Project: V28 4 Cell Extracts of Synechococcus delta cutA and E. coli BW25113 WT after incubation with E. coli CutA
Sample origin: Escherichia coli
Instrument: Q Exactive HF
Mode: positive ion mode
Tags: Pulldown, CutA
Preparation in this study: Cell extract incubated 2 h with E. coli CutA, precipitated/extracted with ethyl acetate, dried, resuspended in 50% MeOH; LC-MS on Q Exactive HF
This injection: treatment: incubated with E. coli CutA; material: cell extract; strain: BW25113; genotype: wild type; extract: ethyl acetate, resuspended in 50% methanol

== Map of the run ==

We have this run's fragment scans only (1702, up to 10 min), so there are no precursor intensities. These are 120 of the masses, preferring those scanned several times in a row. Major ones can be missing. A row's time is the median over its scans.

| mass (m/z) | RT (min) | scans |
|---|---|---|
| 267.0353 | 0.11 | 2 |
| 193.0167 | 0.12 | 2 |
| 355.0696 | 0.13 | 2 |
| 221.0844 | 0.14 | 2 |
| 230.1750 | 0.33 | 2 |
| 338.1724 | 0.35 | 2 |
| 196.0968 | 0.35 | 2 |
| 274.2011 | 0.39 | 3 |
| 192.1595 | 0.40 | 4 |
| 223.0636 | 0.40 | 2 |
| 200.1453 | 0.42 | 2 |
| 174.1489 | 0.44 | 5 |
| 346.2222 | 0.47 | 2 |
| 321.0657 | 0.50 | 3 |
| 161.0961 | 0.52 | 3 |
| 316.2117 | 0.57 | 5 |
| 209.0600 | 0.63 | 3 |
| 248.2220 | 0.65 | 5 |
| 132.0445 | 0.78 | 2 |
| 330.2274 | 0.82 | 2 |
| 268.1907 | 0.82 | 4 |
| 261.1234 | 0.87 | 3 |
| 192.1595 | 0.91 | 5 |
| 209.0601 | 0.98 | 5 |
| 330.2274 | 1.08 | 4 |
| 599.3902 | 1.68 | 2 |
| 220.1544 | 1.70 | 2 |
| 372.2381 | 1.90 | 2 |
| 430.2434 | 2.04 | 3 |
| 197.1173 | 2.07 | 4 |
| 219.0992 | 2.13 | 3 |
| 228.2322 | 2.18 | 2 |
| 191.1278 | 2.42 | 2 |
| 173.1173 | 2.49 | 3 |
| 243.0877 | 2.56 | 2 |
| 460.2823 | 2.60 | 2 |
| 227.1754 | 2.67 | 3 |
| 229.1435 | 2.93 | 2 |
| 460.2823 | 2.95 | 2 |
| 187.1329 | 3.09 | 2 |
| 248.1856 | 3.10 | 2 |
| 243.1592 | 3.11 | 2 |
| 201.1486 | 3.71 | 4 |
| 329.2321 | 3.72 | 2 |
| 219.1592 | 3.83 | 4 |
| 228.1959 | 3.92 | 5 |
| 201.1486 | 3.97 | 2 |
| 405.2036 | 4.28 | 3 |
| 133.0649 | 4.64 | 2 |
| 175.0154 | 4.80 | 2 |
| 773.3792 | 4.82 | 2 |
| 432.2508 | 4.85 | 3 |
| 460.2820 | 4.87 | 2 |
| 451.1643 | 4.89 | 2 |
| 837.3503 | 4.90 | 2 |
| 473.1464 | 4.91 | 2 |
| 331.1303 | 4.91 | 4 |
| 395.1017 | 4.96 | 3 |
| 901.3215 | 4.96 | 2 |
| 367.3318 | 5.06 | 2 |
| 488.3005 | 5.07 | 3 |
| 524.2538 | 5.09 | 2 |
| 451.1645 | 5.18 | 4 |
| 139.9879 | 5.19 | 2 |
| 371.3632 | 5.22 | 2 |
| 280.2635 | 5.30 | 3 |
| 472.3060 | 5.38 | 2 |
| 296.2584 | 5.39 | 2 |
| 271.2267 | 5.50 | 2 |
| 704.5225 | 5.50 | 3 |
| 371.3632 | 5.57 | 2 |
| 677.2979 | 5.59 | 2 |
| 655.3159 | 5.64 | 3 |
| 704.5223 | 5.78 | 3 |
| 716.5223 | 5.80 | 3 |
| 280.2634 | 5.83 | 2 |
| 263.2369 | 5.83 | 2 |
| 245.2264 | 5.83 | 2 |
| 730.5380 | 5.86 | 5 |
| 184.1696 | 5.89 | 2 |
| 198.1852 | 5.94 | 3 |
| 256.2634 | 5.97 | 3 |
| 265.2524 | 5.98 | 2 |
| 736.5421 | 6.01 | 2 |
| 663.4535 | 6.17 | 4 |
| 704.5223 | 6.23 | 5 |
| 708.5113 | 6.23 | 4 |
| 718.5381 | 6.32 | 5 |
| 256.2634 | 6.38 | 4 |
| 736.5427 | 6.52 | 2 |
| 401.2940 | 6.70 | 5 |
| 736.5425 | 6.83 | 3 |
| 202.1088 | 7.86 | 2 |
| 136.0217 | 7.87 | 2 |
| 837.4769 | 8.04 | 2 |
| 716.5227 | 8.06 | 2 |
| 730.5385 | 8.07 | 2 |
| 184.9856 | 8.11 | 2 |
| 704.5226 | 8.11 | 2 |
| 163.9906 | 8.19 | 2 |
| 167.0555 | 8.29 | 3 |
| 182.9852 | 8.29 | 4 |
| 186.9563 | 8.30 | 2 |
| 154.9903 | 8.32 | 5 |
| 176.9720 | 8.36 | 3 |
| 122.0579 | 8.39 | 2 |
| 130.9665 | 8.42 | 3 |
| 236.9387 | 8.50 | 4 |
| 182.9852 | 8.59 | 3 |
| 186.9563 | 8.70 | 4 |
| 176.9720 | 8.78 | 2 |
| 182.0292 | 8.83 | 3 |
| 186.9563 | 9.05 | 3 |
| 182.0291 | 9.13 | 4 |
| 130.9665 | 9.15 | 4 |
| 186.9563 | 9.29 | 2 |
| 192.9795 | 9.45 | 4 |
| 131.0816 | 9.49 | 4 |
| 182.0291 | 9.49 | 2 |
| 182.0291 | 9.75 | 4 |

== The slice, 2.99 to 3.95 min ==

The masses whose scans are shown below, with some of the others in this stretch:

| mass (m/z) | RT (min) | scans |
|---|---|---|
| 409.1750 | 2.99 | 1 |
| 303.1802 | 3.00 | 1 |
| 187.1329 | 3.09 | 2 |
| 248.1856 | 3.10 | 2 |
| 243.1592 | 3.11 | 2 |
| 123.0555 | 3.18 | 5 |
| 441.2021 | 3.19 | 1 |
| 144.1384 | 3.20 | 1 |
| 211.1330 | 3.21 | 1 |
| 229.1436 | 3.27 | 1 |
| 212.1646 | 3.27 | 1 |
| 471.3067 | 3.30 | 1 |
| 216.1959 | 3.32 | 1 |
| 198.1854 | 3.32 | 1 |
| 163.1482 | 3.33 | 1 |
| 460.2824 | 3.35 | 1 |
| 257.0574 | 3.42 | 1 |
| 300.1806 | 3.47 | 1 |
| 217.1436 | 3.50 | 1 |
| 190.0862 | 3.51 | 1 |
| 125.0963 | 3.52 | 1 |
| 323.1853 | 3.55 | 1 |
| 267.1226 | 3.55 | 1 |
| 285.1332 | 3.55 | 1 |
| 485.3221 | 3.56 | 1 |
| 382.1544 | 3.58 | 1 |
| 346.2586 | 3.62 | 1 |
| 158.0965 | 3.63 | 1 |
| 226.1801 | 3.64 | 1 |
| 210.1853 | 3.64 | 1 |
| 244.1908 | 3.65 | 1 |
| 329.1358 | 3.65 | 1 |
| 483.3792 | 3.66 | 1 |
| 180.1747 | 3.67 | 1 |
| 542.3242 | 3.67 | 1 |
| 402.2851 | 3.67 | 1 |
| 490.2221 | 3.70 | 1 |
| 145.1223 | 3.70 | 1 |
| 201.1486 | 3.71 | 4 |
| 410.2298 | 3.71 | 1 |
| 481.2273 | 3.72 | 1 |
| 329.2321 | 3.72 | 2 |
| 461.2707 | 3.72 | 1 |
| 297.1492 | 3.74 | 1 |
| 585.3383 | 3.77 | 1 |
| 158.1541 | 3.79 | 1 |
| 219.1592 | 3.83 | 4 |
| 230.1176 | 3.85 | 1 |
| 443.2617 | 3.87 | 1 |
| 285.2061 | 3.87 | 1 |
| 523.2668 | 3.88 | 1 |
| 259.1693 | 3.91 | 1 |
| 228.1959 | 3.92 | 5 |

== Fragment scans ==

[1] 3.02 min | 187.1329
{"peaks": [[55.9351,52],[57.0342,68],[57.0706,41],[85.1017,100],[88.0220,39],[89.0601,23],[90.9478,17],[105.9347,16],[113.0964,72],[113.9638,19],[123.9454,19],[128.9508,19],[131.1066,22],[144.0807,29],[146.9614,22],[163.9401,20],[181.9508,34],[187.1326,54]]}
Ion formula C10H19O3+; adduct and structure open.
Annotated peaks:
  m/z 57.0342 C3H5O+
  m/z 57.0706 C4H9+
  m/z 85.1017 C6H13+
  m/z 89.0601 C4H9O2+ (loss of C6H10O)
  m/z 113.0964 C7H13O+ (loss of C3H6O2)
  m/z 131.1066 C7H15O2+ (loss of C3H4O)
  m/z 187.1326 precursor
Possible structures (probability):
  [(2R)-2,3-dihydroxypropyl] heptanoate, CCCCCCC(=O)OCC(O)CO as [M+H-H2O]+: 21%
  oxiran-2-ylmethyl heptanoate, CCCCCCC(=O)OCC1CO1 as [M+H]+ (in silico): 4%
  none of these: 75%

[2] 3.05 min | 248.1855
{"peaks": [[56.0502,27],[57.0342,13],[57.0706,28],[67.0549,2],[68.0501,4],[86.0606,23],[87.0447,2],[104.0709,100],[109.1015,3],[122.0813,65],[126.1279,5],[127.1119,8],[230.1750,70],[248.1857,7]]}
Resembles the [M+H]+ spectrum of Thr-C8:0 (CCCCCCCC(=O)NC(C(=O)O)C(C)O, m/z 246.1700); the precursor differs by +H2. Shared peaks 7, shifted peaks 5. That gives C12H25NO4 ([M+H]+). Treat the relationship as a lead only.
Annotated peaks:
  m/z 56.0502 C3H6N+
  m/z 57.0706 C4H9+
  m/z 67.0549 C5H7+
  m/z 86.0606 C4H8NO+
  m/z 87.0447 C4H7O2+
  m/z 104.0709 C4H10NO2+
  m/z 109.1015 C8H13+
  m/z 122.0813 C4H12NO3+
  m/z 127.1119 C8H15O+
  m/z 230.1750 C12H24NO3+ (loss of H2O)
  m/z 248.1857 precursor

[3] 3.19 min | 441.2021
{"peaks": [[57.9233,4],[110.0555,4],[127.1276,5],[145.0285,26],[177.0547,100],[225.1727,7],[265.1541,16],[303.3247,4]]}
Best structure, with high confidence: Diferuloyl putrescine, COc1cc(C=CC(=O)NCCCCNC(=O)C=Cc2ccc(O)c(OC)c2)ccc1O (C24H28N2O6, [M+H]+). Likely class: Cinnamic acids and derivatives.
Annotated peaks:
  m/z 145.0285 C9H5O2+
  m/z 177.0547 C10H9O3+ feruloyl acylium
Possible structures for C24H28N2O6 [M+H]+ (probability):
  Diferuloyl putrescine, COc1cc(C=CC(=O)NCCCCNC(=O)C=Cc2ccc(O)c(OC)c2)ccc1O: 92%
  none of these: 8%

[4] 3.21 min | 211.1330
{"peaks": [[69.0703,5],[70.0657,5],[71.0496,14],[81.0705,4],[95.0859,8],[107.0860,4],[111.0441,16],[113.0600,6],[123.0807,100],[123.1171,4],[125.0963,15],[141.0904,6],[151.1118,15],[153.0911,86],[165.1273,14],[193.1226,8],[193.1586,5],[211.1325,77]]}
Ion formula C12H19O3+; adduct and structure open.
Annotated peaks:
  m/z 69.0703 C5H9+
  m/z 71.0496 C4H7O+
  m/z 81.0705 C6H9+
  m/z 95.0859 C7H11+
  m/z 107.0860 C8H11+
  m/z 111.0441 C6H7O2+
  m/z 113.0600 C6H9O2+ (loss of C6H10O)
  m/z 123.0807 C8H11O+ (loss of C4H8O2)
  m/z 123.1171 C9H15+ (loss of C3H4O3)
  m/z 125.0963 C8H13O+ (loss of C4H6O2)
  m/z 141.0904 C8H13O2+ (loss of C4H6O)
  m/z 151.1118 C10H15O+ (loss of C2H4O2)
  m/z 153.0911 C9H13O2+ (loss of C3H6O)
  m/z 165.1273 C11H17O+ (loss of CH2O2)
  m/z 193.1226 C12H17O2+ (loss of H2O)
  m/z 211.1325 precursor

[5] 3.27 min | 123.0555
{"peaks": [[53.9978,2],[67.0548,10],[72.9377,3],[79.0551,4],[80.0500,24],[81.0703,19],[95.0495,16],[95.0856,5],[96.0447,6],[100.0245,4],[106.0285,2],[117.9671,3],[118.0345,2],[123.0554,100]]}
Likely formula C6H6N2O ([M+H]+, ion C6H7N2O+).

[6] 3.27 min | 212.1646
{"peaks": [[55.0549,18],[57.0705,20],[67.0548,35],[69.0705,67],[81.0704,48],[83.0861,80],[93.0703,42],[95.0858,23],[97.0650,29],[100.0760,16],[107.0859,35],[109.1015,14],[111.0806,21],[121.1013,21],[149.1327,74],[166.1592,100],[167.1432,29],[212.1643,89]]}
Level 3: related to the [M+H-H2O]+ ion of Dodecanedioic acid, O=C(O)CCCCCCCCCCC(=O)O, with +HN -O (-0.9840 Da). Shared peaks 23, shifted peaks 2. That gives C12H22NO2+. Suggests O replaced by NH (such as acid to amide). The scaffold is a hypothesis.
Annotated peaks:
  m/z 55.0549 C4H7+
  m/z 57.0705 C4H9+
  m/z 67.0548 C5H7+
  m/z 69.0705 C5H9+
  m/z 81.0704 C6H9+
  m/z 83.0861 C6H11+
  m/z 93.0703 C7H9+
  m/z 95.0858 C7H11+
  m/z 97.0650 C6H9O+
  m/z 107.0859 C8H11+
  m/z 109.1015 C8H13+
  m/z 111.0806 C7H11O+
  m/z 121.1013 C9H13+ (loss of C3H9NO2)
  m/z 149.1327 C11H17+ (loss of CH5NO2)
  m/z 166.1592 C11H20N+ (loss of CH2O2)
  m/z 167.1432 C11H19O+ (loss of CH3NO)
  m/z 212.1643 precursor

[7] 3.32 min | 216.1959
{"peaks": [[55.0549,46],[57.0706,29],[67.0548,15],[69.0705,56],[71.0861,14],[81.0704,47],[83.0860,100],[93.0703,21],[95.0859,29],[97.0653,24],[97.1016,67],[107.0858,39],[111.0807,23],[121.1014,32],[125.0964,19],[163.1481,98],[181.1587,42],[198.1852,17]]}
Ion formula C12H26NO2+; adduct and structure open. Likely class: Fatty Acyls.
Annotated peaks:
  m/z 55.0549 C4H7+
  m/z 57.0706 C4H9+
  m/z 67.0548 C5H7+
  m/z 69.0705 C5H9+
  m/z 71.0861 C5H11+
  m/z 81.0704 C6H9+
  m/z 83.0860 C6H11+
  m/z 93.0703 C7H9+
  m/z 95.0859 C7H11+
  m/z 97.0653 C6H9O+
  m/z 97.1016 C7H13+
  m/z 107.0858 C8H11+
  m/z 111.0807 C7H11O+
  m/z 121.1014 C9H13+
  m/z 163.1481 C12H19+ (loss of 2 H2O + NH3)
  m/z 181.1587 C12H21O+ (loss of H2O + NH3)
  m/z 198.1852 C12H24NO+ (loss of H2O)

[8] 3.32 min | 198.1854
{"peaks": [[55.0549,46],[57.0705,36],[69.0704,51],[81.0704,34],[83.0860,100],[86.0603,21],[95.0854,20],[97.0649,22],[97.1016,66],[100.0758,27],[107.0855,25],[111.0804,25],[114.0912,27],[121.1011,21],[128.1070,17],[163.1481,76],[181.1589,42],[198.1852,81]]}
Ion formula C12H24NO+; adduct and structure open. Likely class: Fatty Acyls.
Annotated peaks:
  m/z 55.0549 C4H7+
  m/z 57.0705 C4H9+
  m/z 69.0704 C5H9+
  m/z 81.0704 C6H9+
  m/z 83.0860 C6H11+
  m/z 86.0603 C4H8NO+
  m/z 95.0854 C7H11+
  m/z 97.0649 C6H9O+
  m/z 97.1016 C7H13+
  m/z 100.0758 C5H10NO+ (loss of C7H14)
  m/z 107.0855 C8H11+
  m/z 111.0804 C7H11O+ (loss of C5H13N)
  m/z 114.0912 C6H12NO+ (loss of C6H12)
  m/z 121.1011 C9H13+
  m/z 128.1070 C7H14NO+ (loss of C5H10)
  m/z 163.1481 C12H19+ (loss of H2O + NH3)
  m/z 181.1589 C12H21O+ (loss of NH3)
  m/z 198.1852 precursor

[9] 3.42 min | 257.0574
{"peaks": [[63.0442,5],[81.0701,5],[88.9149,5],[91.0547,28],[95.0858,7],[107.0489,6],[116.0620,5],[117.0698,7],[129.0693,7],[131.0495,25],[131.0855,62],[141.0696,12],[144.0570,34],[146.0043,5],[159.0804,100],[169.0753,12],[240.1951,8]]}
Best ion formula, uncertain: C11H14O5P+.
Annotated peaks:
  m/z 63.0442 C2H7O2+
  m/z 81.0701 C6H9+
  m/z 91.0547 C7H7+
  m/z 95.0858 C7H11+
  m/z 107.0489 C7H7O+
  m/z 117.0698 C9H9+
  m/z 129.0693 C10H9+
  m/z 131.0495 C9H7O+
  m/z 131.0855 C10H11+
  m/z 141.0696 C11H9+
  m/z 144.0570 C10H8O+•
  m/z 159.0804 C11H11O+ (loss of H3PO4)

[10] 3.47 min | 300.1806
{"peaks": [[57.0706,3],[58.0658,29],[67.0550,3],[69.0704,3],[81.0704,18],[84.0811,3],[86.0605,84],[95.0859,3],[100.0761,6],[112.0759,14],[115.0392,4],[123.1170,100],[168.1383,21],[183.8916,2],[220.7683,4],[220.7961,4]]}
Ion formula C15H26NO5+; adduct and structure open.
Annotated peaks:
  m/z 58.0658 C3H8N+
  m/z 81.0704 C6H9+
  m/z 86.0605 C4H8NO+
  m/z 100.0761 C5H10NO+
  m/z 112.0759 C6H10NO+
  m/z 115.0392 C5H7O3+
  m/z 123.1170 C9H15+
  m/z 168.1383 C10H18NO+

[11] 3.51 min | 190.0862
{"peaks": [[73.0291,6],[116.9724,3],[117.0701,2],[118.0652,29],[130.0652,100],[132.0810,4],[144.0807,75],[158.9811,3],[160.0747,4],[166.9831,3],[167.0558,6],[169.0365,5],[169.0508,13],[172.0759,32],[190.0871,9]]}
Likely formula C11H11NO2 ([M+H]+, ion C11H12NO2+). Likely class: Indoles and derivatives.
Annotated peaks:
  m/z 73.0291 C3H5O2+
  m/z 118.0652 C8H8N+ (loss of C3H4O2)
  m/z 130.0652 C9H8N+ (loss of C2H4O2)
  m/z 144.0807 C10H10N+ (loss of CH2O2)
  m/z 172.0759 C11H10NO+ (loss of H2O)
  m/z 190.0871 precursor
Possible structures for C11H11NO2 [M+H]+ (probability):
  2-hydroxy-3-(1H-indol-3-yl)propanal, O=CC(O)Cc1c[nH]c2ccccc12: 25%
  2-hydroxy-3-(1H-indol-2-yl)propanal, O=CC(O)Cc1cc2ccccc2[nH]1: 5%
  none of these: 70%

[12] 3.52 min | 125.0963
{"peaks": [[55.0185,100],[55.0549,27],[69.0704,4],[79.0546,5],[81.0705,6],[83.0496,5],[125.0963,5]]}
Ion formula C8H13O+; adduct and structure open. Possibly formed in the source.
Annotated peaks:
  m/z 55.0185 C3H3O+ (loss of C5H10)
  m/z 55.0549 C4H7+ (loss of C4H6O)
  m/z 69.0704 C5H9+ (loss of C3H4O)
  m/z 79.0546 C6H7+ (loss of C2H6O)
  m/z 81.0705 C6H9+ (loss of C2H4O)
  m/z 83.0496 C5H7O+ (loss of C3H6)
  m/z 125.0963 precursor

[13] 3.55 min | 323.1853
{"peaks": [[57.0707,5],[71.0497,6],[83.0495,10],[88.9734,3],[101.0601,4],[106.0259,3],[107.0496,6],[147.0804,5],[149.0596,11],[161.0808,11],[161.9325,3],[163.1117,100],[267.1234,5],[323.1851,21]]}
Best ion formula, uncertain: C18H27O5+.
Annotated peaks:
  m/z 57.0707 C4H9+
  m/z 71.0497 C4H7O+
  m/z 83.0495 C5H7O+
  m/z 101.0601 C5H9O2+
  m/z 107.0496 C7H7O+
  m/z 147.0804 C10H11O+
  m/z 149.0596 C9H9O2+
  m/z 161.0808 C7H13O4+
  m/z 163.1117 C11H15O+
  m/z 267.1234 C14H19O5+ (loss of C4H8)
  m/z 323.1851 precursor
Possible structures for C18H26O5 [M+H]+ (probability):
  CC(C)(C)c1cc(CCC(=O)OCC2(CO)COC2)ccc1O (in silico): 14%
  none of these: 86%

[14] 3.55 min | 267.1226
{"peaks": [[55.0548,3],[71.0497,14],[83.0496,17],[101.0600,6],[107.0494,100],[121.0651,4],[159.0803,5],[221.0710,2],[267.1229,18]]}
Level 3: related to the [M+H-H2O]+ ion of Phomopsolid B, CC=C(C)C(=O)OC1C=CC(=O)OC1C=CC(O)C(C)O, with -C (-12.0000 Da). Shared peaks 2, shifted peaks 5. Ion formula C14H19O5+. The link is tentative.
Annotated peaks:
  m/z 55.0548 C4H7+
  m/z 71.0497 C4H7O+
  m/z 83.0496 C5H7O+
  m/z 101.0600 C5H9O2+
  m/z 107.0494 C7H7O+
  m/z 121.0651 C8H9O+
  m/z 267.1229 precursor

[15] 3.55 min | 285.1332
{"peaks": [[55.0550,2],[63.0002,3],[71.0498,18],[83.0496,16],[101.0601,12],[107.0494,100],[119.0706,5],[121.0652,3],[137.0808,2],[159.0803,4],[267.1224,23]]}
Likely formula C14H20O6 ([M+H]+, ion C14H21O6+). Likely class: Fatty Acyls.
Annotated peaks:
  m/z 71.0498 C4H7O+
  m/z 83.0496 C5H7O+
  m/z 101.0601 C5H9O2+
  m/z 107.0494 C7H7O+
  m/z 119.0706 C5H11O3+
  m/z 267.1224 C14H19O5+ (loss of H2O)
Possible structures for C14H20O6 [M+H]+ (probability):
  O=C(CCc1ccc(O)cc1)OCC(CO)(CO)CO (in silico): 18%
  none of these: 82%

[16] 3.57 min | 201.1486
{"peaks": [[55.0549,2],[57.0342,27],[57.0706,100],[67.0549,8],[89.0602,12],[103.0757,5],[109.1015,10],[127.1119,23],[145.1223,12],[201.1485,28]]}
Ion formula C11H21O3+; adduct and structure open.
Annotated peaks:
  m/z 57.0342 C3H5O+
  m/z 57.0706 C4H9+
  m/z 67.0549 C5H7+
  m/z 103.0757 C5H11O2+ (loss of C6H10O)
  m/z 109.1015 C8H13+ (loss of C3H8O3)
  m/z 127.1119 C8H15O+ (loss of C3H6O2)
  m/z 145.1223 C8H17O2+ (loss of C3H4O)
  m/z 201.1485 precursor

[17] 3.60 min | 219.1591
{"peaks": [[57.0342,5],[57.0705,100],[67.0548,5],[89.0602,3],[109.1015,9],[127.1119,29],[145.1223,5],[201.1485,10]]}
Lipid MG 8:0 (C11H22O4, [M+H]+), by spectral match.
Annotated peaks:
  m/z 57.0342 C3H5O+
  m/z 57.0705 C4H9+
  m/z 67.0548 C5H7+
  m/z 89.0602 C4H9O2+
  m/z 109.1015 C8H13+
  m/z 127.1119 C8H15O+ (loss of C3H8O3)
  m/z 145.1223 C8H17O2+ (loss of C3H6O2)
  m/z 201.1485 C11H21O3+ (loss of H2O)

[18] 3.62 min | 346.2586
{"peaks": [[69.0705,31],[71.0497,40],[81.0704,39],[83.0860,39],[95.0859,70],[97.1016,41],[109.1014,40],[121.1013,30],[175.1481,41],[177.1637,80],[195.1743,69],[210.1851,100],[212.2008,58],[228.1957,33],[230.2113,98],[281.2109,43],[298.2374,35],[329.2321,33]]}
Ion formula C18H36NO5+; adduct and structure open.
Annotated peaks:
  m/z 69.0705 C5H9+
  m/z 71.0497 C4H7O+
  m/z 81.0704 C6H9+
  m/z 83.0860 C6H11+
  m/z 95.0859 C7H11+
  m/z 97.1016 C7H13+
  m/z 109.1014 C8H13+
  m/z 121.1013 C9H13+
  m/z 175.1481 C13H19+
  m/z 177.1637 C13H21+
  m/z 195.1743 C13H23O+
  m/z 210.1851 C13H24NO+
  m/z 212.2008 C13H26NO+
  m/z 228.1957 C13H26NO2+
  m/z 230.2113 C13H28NO2+
  m/z 281.2109 C17H29O3+
  m/z 329.2321 C18H33O5+ (loss of NH3)

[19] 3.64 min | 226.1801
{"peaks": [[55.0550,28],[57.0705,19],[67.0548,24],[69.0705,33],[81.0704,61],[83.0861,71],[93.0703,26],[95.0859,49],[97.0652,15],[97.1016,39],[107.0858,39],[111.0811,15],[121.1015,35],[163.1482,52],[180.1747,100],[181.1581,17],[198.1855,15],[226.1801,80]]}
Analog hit: FA 13:1;O2 | [M+H-H2O]+ | delta -0.9840 | +HN -O. (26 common, 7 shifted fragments) That gives C13H24NO2+. Most simply O replaced by NH (such as acid to amide), position undetermined. The link is tentative.
Annotated peaks:
  m/z 55.0550 C4H7+
  m/z 57.0705 C4H9+
  m/z 67.0548 C5H7+
  m/z 69.0705 C5H9+
  m/z 81.0704 C6H9+
  m/z 83.0861 C6H11+
  m/z 93.0703 C7H9+
  m/z 95.0859 C7H11+
  m/z 97.0652 C6H9O+
  m/z 97.1016 C7H13+
  m/z 107.0858 C8H11+
  m/z 111.0811 C7H11O+
  m/z 121.1015 C9H13+
  m/z 163.1482 C12H19+ (loss of CH5NO2)
  m/z 180.1747 C12H22N+ (loss of CH2O2)
  m/z 226.1801 precursor

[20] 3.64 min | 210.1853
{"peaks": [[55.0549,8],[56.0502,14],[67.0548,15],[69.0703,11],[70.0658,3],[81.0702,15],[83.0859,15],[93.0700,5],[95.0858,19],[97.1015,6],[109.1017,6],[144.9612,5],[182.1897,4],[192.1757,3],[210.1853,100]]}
Ion formula C13H24NO+; adduct and structure open.
Annotated peaks:
  m/z 55.0549 C4H7+
  m/z 56.0502 C3H6N+
  m/z 67.0548 C5H7+
  m/z 69.0703 C5H9+
  m/z 70.0658 C4H8N+
  m/z 81.0702 C6H9+
  m/z 83.0859 C6H11+
  m/z 93.0700 C7H9+
  m/z 95.0858 C7H11+
  m/z 97.1015 C7H13+
  m/z 109.1017 C8H13+
  m/z 192.1757 C13H22N+ (loss of H2O)
  m/z 210.1853 precursor

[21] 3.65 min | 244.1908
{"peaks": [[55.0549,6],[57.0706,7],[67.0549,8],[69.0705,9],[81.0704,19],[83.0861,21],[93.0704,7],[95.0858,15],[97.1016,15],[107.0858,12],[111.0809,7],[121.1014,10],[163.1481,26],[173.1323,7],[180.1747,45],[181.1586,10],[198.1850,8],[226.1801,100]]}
Likely formula C13H25NO3 ([M+H]+, ion C13H26NO3+). Likely class: Fatty Acyls.
Annotated peaks:
  m/z 55.0549 C4H7+
  m/z 57.0706 C4H9+
  m/z 67.0549 C5H7+
  m/z 69.0705 C5H9+
  m/z 81.0704 C6H9+
  m/z 83.0861 C6H11+
  m/z 93.0704 C7H9+
  m/z 95.0858 C7H11+
  m/z 97.1016 C7H13+
  m/z 107.0858 C8H11+
  m/z 111.0809 C7H11O+
  m/z 121.1014 C9H13+
  m/z 163.1481 C12H19+
  m/z 173.1323 C13H17+
  m/z 180.1747 C12H22N+ (loss of CH2O2 + H2O)
  m/z 181.1586 C12H21O+ (loss of CH5NO2)
  m/z 198.1850 C12H24NO+ (loss of CH2O2)
  m/z 226.1801 C13H24NO2+ (loss of H2O)
Possible structures for C13H25NO3 [M+H]+ (probability):
  13-amino-13-oxotridecanoic acid, NC(=O)CCCCCCCCCCCC(=O)O (in silico): 21%
  none of these: 79%

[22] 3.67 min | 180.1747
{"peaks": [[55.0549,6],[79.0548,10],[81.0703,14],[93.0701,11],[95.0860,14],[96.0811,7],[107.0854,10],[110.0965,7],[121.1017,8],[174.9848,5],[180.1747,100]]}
Ion formula C12H22N+; adduct and structure open. Possibly formed in the source.
Annotated peaks:
  m/z 55.0549 C4H7+
  m/z 79.0548 C6H7+
  m/z 81.0703 C6H9+ (loss of C6H13N)
  m/z 93.0701 C7H9+ (loss of C5H13N)
  m/z 95.0860 C7H11+ (loss of C5H11N)
  m/z 96.0811 C6H10N+ (loss of C6H12)
  m/z 107.0854 C8H11+ (loss of C4H11N)
  m/z 110.0965 C7H12N+ (loss of C5H10)
  m/z 121.1017 C9H13+ (loss of C3H9N)
  m/z 180.1747 precursor

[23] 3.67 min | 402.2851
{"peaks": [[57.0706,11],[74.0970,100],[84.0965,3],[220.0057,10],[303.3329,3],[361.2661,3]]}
Candidate ion formulas, none certain: C21H40NO6+, score 0.38. Fragments with one fitting formula: 74.0970 C4H12N+.

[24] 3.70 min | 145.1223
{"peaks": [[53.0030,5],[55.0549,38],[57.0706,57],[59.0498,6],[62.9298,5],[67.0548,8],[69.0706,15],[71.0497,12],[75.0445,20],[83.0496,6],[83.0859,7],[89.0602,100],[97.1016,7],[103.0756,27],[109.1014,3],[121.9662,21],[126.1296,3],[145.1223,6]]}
Ion formula C8H17O2+; adduct and structure open.
Annotated peaks:
  m/z 55.0549 C4H7+ (loss of C4H10O2)
  m/z 57.0706 C4H9+ (loss of C4H8O2)
  m/z 59.0498 C3H7O+ (loss of C5H10O)
  m/z 67.0548 C5H7+
  m/z 69.0706 C5H9+ (loss of C3H8O2)
  m/z 71.0497 C4H7O+ (loss of C4H10O)
  m/z 75.0445 C3H7O2+ (loss of C5H10)
  m/z 83.0496 C5H7O+
  m/z 83.0859 C6H11+ (loss of C2H6O2)
  m/z 97.1016 C7H13+ (loss of CH4O2)
  m/z 103.0756 C5H11O2+ (loss of C3H6)
  m/z 145.1223 precursor

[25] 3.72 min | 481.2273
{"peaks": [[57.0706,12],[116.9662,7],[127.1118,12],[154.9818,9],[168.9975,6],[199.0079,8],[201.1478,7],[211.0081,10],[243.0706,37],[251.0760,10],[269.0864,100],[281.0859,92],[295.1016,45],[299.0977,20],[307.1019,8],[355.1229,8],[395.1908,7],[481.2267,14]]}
Fragments with one fitting formula: 127.1118 C8H15O+.

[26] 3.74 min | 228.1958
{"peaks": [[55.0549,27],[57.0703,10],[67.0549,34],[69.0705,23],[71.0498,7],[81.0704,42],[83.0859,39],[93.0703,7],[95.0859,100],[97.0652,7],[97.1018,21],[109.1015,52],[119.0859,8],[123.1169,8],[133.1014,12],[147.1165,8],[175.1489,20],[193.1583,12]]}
Ion formula C13H26NO2+; adduct and structure open. Likely class: Fatty Acyls.
Annotated peaks:
  m/z 55.0549 C4H7+
  m/z 57.0703 C4H9+
  m/z 67.0549 C5H7+
  m/z 69.0705 C5H9+
  m/z 71.0498 C4H7O+
  m/z 81.0704 C6H9+
  m/z 83.0859 C6H11+
  m/z 93.0703 C7H9+
  m/z 95.0859 C7H11+
  m/z 97.0652 C6H9O+
  m/z 97.1018 C7H13+
  m/z 109.1015 C8H13+
  m/z 119.0859 C9H11+
  m/z 123.1169 C9H15+
  m/z 133.1014 C10H13+
  m/z 147.1165 C11H15+
  m/z 175.1489 C13H19+ (loss of 2 H2O + NH3)
  m/z 193.1583 C13H21O+ (loss of H2O + NH3)

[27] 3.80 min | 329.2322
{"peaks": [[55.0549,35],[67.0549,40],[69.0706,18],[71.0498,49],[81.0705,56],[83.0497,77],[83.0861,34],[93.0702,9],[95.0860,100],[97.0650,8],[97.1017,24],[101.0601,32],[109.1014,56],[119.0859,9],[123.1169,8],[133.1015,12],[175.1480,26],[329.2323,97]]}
Ion formula C18H33O5+; adduct and structure open.
Annotated peaks:
  m/z 55.0549 C4H7+
  m/z 67.0549 C5H7+
  m/z 69.0706 C5H9+
  m/z 71.0498 C4H7O+
  m/z 81.0705 C6H9+
  m/z 83.0497 C5H7O+
  m/z 83.0861 C6H11+
  m/z 93.0702 C7H9+
  m/z 95.0860 C7H11+
  m/z 97.0650 C6H9O+
  m/z 97.1017 C7H13+
  m/z 101.0601 C5H9O2+
  m/z 109.1014 C8H13+
  m/z 119.0859 C9H11+
  m/z 123.1169 C9H15+
  m/z 133.1015 C10H13+
  m/z 175.1480 C13H19+
  m/z 329.2323 precursor

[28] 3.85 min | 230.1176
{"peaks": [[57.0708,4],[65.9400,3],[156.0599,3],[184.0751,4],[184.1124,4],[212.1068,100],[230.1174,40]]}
Ion formula C14H16NO2+; adduct and structure open.
Annotated peaks:
  m/z 184.1124 C13H14N+ (loss of CH2O2)
  m/z 212.1068 C14H14NO+ (loss of H2O)
  m/z 230.1174 precursor

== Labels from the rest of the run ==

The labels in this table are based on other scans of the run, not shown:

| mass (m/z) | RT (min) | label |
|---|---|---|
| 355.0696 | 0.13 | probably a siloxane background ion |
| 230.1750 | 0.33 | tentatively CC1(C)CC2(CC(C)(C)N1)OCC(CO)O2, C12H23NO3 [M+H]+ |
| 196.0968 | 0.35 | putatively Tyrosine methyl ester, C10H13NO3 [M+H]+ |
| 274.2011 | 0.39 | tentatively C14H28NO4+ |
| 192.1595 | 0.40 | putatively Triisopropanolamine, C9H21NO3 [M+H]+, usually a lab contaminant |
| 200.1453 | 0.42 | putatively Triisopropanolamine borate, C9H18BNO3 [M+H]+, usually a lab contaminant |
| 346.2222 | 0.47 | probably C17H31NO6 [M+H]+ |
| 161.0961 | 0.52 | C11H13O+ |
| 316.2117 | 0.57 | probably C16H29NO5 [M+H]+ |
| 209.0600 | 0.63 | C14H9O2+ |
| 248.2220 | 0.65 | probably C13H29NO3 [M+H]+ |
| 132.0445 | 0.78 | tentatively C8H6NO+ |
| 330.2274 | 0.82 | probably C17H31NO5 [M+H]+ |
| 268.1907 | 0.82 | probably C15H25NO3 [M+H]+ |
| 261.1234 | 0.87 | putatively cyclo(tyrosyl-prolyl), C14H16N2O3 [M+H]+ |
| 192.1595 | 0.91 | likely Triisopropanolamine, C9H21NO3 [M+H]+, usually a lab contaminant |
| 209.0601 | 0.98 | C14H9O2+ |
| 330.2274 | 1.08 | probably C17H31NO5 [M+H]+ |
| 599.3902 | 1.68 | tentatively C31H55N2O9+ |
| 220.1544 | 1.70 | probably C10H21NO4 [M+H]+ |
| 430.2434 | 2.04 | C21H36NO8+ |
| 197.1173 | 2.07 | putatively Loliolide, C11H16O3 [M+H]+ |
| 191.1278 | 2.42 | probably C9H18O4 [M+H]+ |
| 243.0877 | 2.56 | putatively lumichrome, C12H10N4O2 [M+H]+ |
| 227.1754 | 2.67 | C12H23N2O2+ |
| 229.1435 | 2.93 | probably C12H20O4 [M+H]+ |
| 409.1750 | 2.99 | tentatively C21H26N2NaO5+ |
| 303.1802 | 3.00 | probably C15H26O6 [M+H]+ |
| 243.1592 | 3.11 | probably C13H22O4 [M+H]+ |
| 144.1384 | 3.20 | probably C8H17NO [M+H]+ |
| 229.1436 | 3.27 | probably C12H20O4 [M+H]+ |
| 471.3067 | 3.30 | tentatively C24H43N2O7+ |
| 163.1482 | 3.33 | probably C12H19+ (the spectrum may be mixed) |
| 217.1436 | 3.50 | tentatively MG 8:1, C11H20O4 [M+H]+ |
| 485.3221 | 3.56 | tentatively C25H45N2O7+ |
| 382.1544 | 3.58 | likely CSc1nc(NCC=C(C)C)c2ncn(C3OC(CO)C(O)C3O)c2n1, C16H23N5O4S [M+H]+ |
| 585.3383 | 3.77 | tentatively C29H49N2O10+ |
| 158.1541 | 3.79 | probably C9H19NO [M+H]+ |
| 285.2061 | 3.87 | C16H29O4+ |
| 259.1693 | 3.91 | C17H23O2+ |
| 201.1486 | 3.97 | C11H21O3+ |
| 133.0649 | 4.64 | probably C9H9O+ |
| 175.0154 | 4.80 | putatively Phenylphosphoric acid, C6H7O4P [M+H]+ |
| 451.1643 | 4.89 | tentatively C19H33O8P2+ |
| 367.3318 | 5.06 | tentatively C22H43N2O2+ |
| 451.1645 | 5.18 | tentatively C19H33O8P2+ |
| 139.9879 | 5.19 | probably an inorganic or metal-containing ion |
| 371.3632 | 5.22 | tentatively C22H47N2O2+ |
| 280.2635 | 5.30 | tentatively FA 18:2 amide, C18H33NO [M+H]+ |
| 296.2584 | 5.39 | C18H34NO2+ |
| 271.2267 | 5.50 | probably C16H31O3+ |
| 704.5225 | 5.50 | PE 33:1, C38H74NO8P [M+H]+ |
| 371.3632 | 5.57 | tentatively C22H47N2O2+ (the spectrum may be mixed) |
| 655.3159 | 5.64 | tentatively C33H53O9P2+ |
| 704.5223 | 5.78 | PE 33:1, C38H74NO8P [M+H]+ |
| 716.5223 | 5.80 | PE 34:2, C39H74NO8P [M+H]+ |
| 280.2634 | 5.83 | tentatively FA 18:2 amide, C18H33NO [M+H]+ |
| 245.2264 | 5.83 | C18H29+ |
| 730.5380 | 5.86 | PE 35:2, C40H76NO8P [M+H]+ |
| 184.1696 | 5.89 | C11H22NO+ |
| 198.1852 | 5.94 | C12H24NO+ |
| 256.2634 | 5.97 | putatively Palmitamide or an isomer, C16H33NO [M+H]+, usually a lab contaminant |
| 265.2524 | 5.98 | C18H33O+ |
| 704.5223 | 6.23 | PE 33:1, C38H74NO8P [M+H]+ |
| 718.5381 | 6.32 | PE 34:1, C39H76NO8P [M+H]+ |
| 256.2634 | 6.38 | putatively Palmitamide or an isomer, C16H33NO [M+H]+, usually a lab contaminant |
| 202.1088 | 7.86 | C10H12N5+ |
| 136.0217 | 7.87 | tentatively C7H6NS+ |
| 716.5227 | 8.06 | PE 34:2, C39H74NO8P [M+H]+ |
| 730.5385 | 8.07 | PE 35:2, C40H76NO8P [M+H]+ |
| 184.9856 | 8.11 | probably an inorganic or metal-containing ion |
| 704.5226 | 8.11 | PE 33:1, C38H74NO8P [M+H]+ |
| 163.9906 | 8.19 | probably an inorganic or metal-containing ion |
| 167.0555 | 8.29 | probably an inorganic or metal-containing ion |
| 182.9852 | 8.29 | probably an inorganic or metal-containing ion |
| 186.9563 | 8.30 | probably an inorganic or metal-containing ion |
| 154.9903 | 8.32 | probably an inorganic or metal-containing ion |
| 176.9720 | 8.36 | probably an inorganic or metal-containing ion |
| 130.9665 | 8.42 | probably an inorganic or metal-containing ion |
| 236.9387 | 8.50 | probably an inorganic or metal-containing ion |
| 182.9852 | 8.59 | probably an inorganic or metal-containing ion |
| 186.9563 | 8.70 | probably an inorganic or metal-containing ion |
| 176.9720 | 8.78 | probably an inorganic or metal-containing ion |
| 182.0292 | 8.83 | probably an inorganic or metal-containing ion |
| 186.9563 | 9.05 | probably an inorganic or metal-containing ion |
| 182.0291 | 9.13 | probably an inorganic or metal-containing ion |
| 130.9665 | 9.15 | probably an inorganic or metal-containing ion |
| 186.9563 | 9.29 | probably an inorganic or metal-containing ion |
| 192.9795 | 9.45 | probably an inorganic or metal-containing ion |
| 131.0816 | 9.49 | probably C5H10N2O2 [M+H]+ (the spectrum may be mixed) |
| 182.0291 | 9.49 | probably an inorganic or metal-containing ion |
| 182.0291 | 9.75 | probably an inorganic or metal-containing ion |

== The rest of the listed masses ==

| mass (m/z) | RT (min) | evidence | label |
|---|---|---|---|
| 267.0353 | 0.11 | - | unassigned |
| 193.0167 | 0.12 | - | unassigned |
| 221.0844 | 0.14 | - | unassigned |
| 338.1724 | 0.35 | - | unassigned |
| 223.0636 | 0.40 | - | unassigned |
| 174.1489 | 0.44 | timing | probably [M+H-H2O]+ of the molecule that gives 192.1595 (putatively Triisopropanolamine), usually a lab contaminant |
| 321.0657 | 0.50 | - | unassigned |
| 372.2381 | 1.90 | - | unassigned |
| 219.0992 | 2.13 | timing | probably [M+Na]+ of the molecule that gives 197.1173 (putatively Loliolide) |
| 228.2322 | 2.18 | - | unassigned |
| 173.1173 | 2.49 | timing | probably [M+H-H2O]+ of the molecule that gives 191.1278 (C9H18O4) |
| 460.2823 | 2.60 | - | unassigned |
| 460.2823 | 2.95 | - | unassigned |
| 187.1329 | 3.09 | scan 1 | C10H19O3+ |
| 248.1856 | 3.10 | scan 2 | probably C12H25NO4 [M+H]+ |
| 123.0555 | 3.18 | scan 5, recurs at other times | probably C6H6N2O [M+H]+ (perhaps background, or a peak's tail) |
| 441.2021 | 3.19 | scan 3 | Diferuloyl putrescine, C24H28N2O6 [M+H]+ |
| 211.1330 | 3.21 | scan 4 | C12H19O3+ |
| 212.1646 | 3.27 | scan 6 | C12H22NO2+ |
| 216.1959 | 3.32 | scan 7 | C12H26NO2+ |
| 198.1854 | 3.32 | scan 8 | C12H24NO+ |
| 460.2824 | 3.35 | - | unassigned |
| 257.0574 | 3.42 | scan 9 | tentatively C11H14O5P+ |
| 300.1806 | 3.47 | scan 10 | C15H26NO5+ |
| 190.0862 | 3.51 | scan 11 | probably C11H11NO2 [M+H]+ |
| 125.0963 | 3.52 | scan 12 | C8H13O+ |
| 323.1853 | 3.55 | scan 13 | tentatively C18H27O5+ |
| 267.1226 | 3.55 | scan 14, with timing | probably [M+H-H2O]+ of the molecule that gives 285.1332 (C14H20O6) |
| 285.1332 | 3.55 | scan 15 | probably C14H20O6 [M+H]+ |
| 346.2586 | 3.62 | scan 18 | C18H36NO5+ |
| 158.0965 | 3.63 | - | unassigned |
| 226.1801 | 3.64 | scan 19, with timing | probably [M+H-H2O]+ of the molecule that gives 244.1908 (C13H25NO3) |
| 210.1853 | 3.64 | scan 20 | C13H24NO+ |
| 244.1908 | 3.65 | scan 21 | probably C13H25NO3 [M+H]+ |
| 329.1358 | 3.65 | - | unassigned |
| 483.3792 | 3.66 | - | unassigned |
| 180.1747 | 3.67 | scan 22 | C12H22N+ |
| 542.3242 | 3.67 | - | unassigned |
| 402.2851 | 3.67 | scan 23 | unassigned |
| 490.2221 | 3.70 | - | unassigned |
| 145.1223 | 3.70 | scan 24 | C8H17O2+ |
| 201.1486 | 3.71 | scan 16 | C11H21O3+ |
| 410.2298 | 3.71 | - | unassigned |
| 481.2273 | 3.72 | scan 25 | unassigned |
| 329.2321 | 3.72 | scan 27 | C18H33O5+ |
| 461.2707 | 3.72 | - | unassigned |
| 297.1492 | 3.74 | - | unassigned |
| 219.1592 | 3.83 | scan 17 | putatively MG 8:0, C11H22O4 [M+H]+ |
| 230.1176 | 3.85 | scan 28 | C14H16NO2+ |
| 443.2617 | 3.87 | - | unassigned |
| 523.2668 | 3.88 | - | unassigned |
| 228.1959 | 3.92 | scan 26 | C13H26NO2+ |
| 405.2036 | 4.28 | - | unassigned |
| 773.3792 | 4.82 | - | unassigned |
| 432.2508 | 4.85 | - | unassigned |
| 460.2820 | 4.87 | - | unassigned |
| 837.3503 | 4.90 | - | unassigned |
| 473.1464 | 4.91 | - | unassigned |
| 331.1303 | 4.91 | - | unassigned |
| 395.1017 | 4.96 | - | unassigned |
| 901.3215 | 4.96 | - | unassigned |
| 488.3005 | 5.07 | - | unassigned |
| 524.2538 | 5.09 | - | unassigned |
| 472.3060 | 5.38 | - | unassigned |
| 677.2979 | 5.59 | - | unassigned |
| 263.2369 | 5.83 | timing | probably [M+H-NH3]+ of the molecule that gives 280.2634 (tentatively FA 18:2 amide) |
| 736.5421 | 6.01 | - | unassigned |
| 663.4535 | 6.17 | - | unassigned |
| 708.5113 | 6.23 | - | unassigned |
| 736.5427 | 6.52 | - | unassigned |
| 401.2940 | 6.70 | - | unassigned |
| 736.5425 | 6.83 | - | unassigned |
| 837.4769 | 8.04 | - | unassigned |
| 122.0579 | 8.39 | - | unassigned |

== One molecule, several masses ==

- At 0.40 min, 2 masses probably come from one molecule, putatively Triisopropanolamine (C9H21NO3), usually a lab contaminant: 192.1595 [M+H]+ and 174.1489 [M+H-H2O]+.
- At 2.07 min, 2 masses probably come from one molecule, putatively Loliolide (C11H16O3): 197.1173 [M+H]+ and 219.0992 [M+Na]+.
- At 2.42 min, 2 masses probably come from one molecule, C9H18O4: 191.1278 [M+H]+ and 173.1173 [M+H-H2O]+.
- At 3.55 min, 2 masses probably come from one molecule, C14H20O6: 285.1332 [M+H]+ and 267.1226 [M+H-H2O]+.
- At 3.65 min, 2 masses probably come from one molecule, C13H25NO3: 244.1908 [M+H]+ and 226.1801 [M+H-H2O]+.
- At 5.83 min, 2 masses probably come from one molecule, tentatively FA 18:2 amide (C18H33NO): 280.2634 [M+H]+ and 263.2369 [M+H-NH3]+.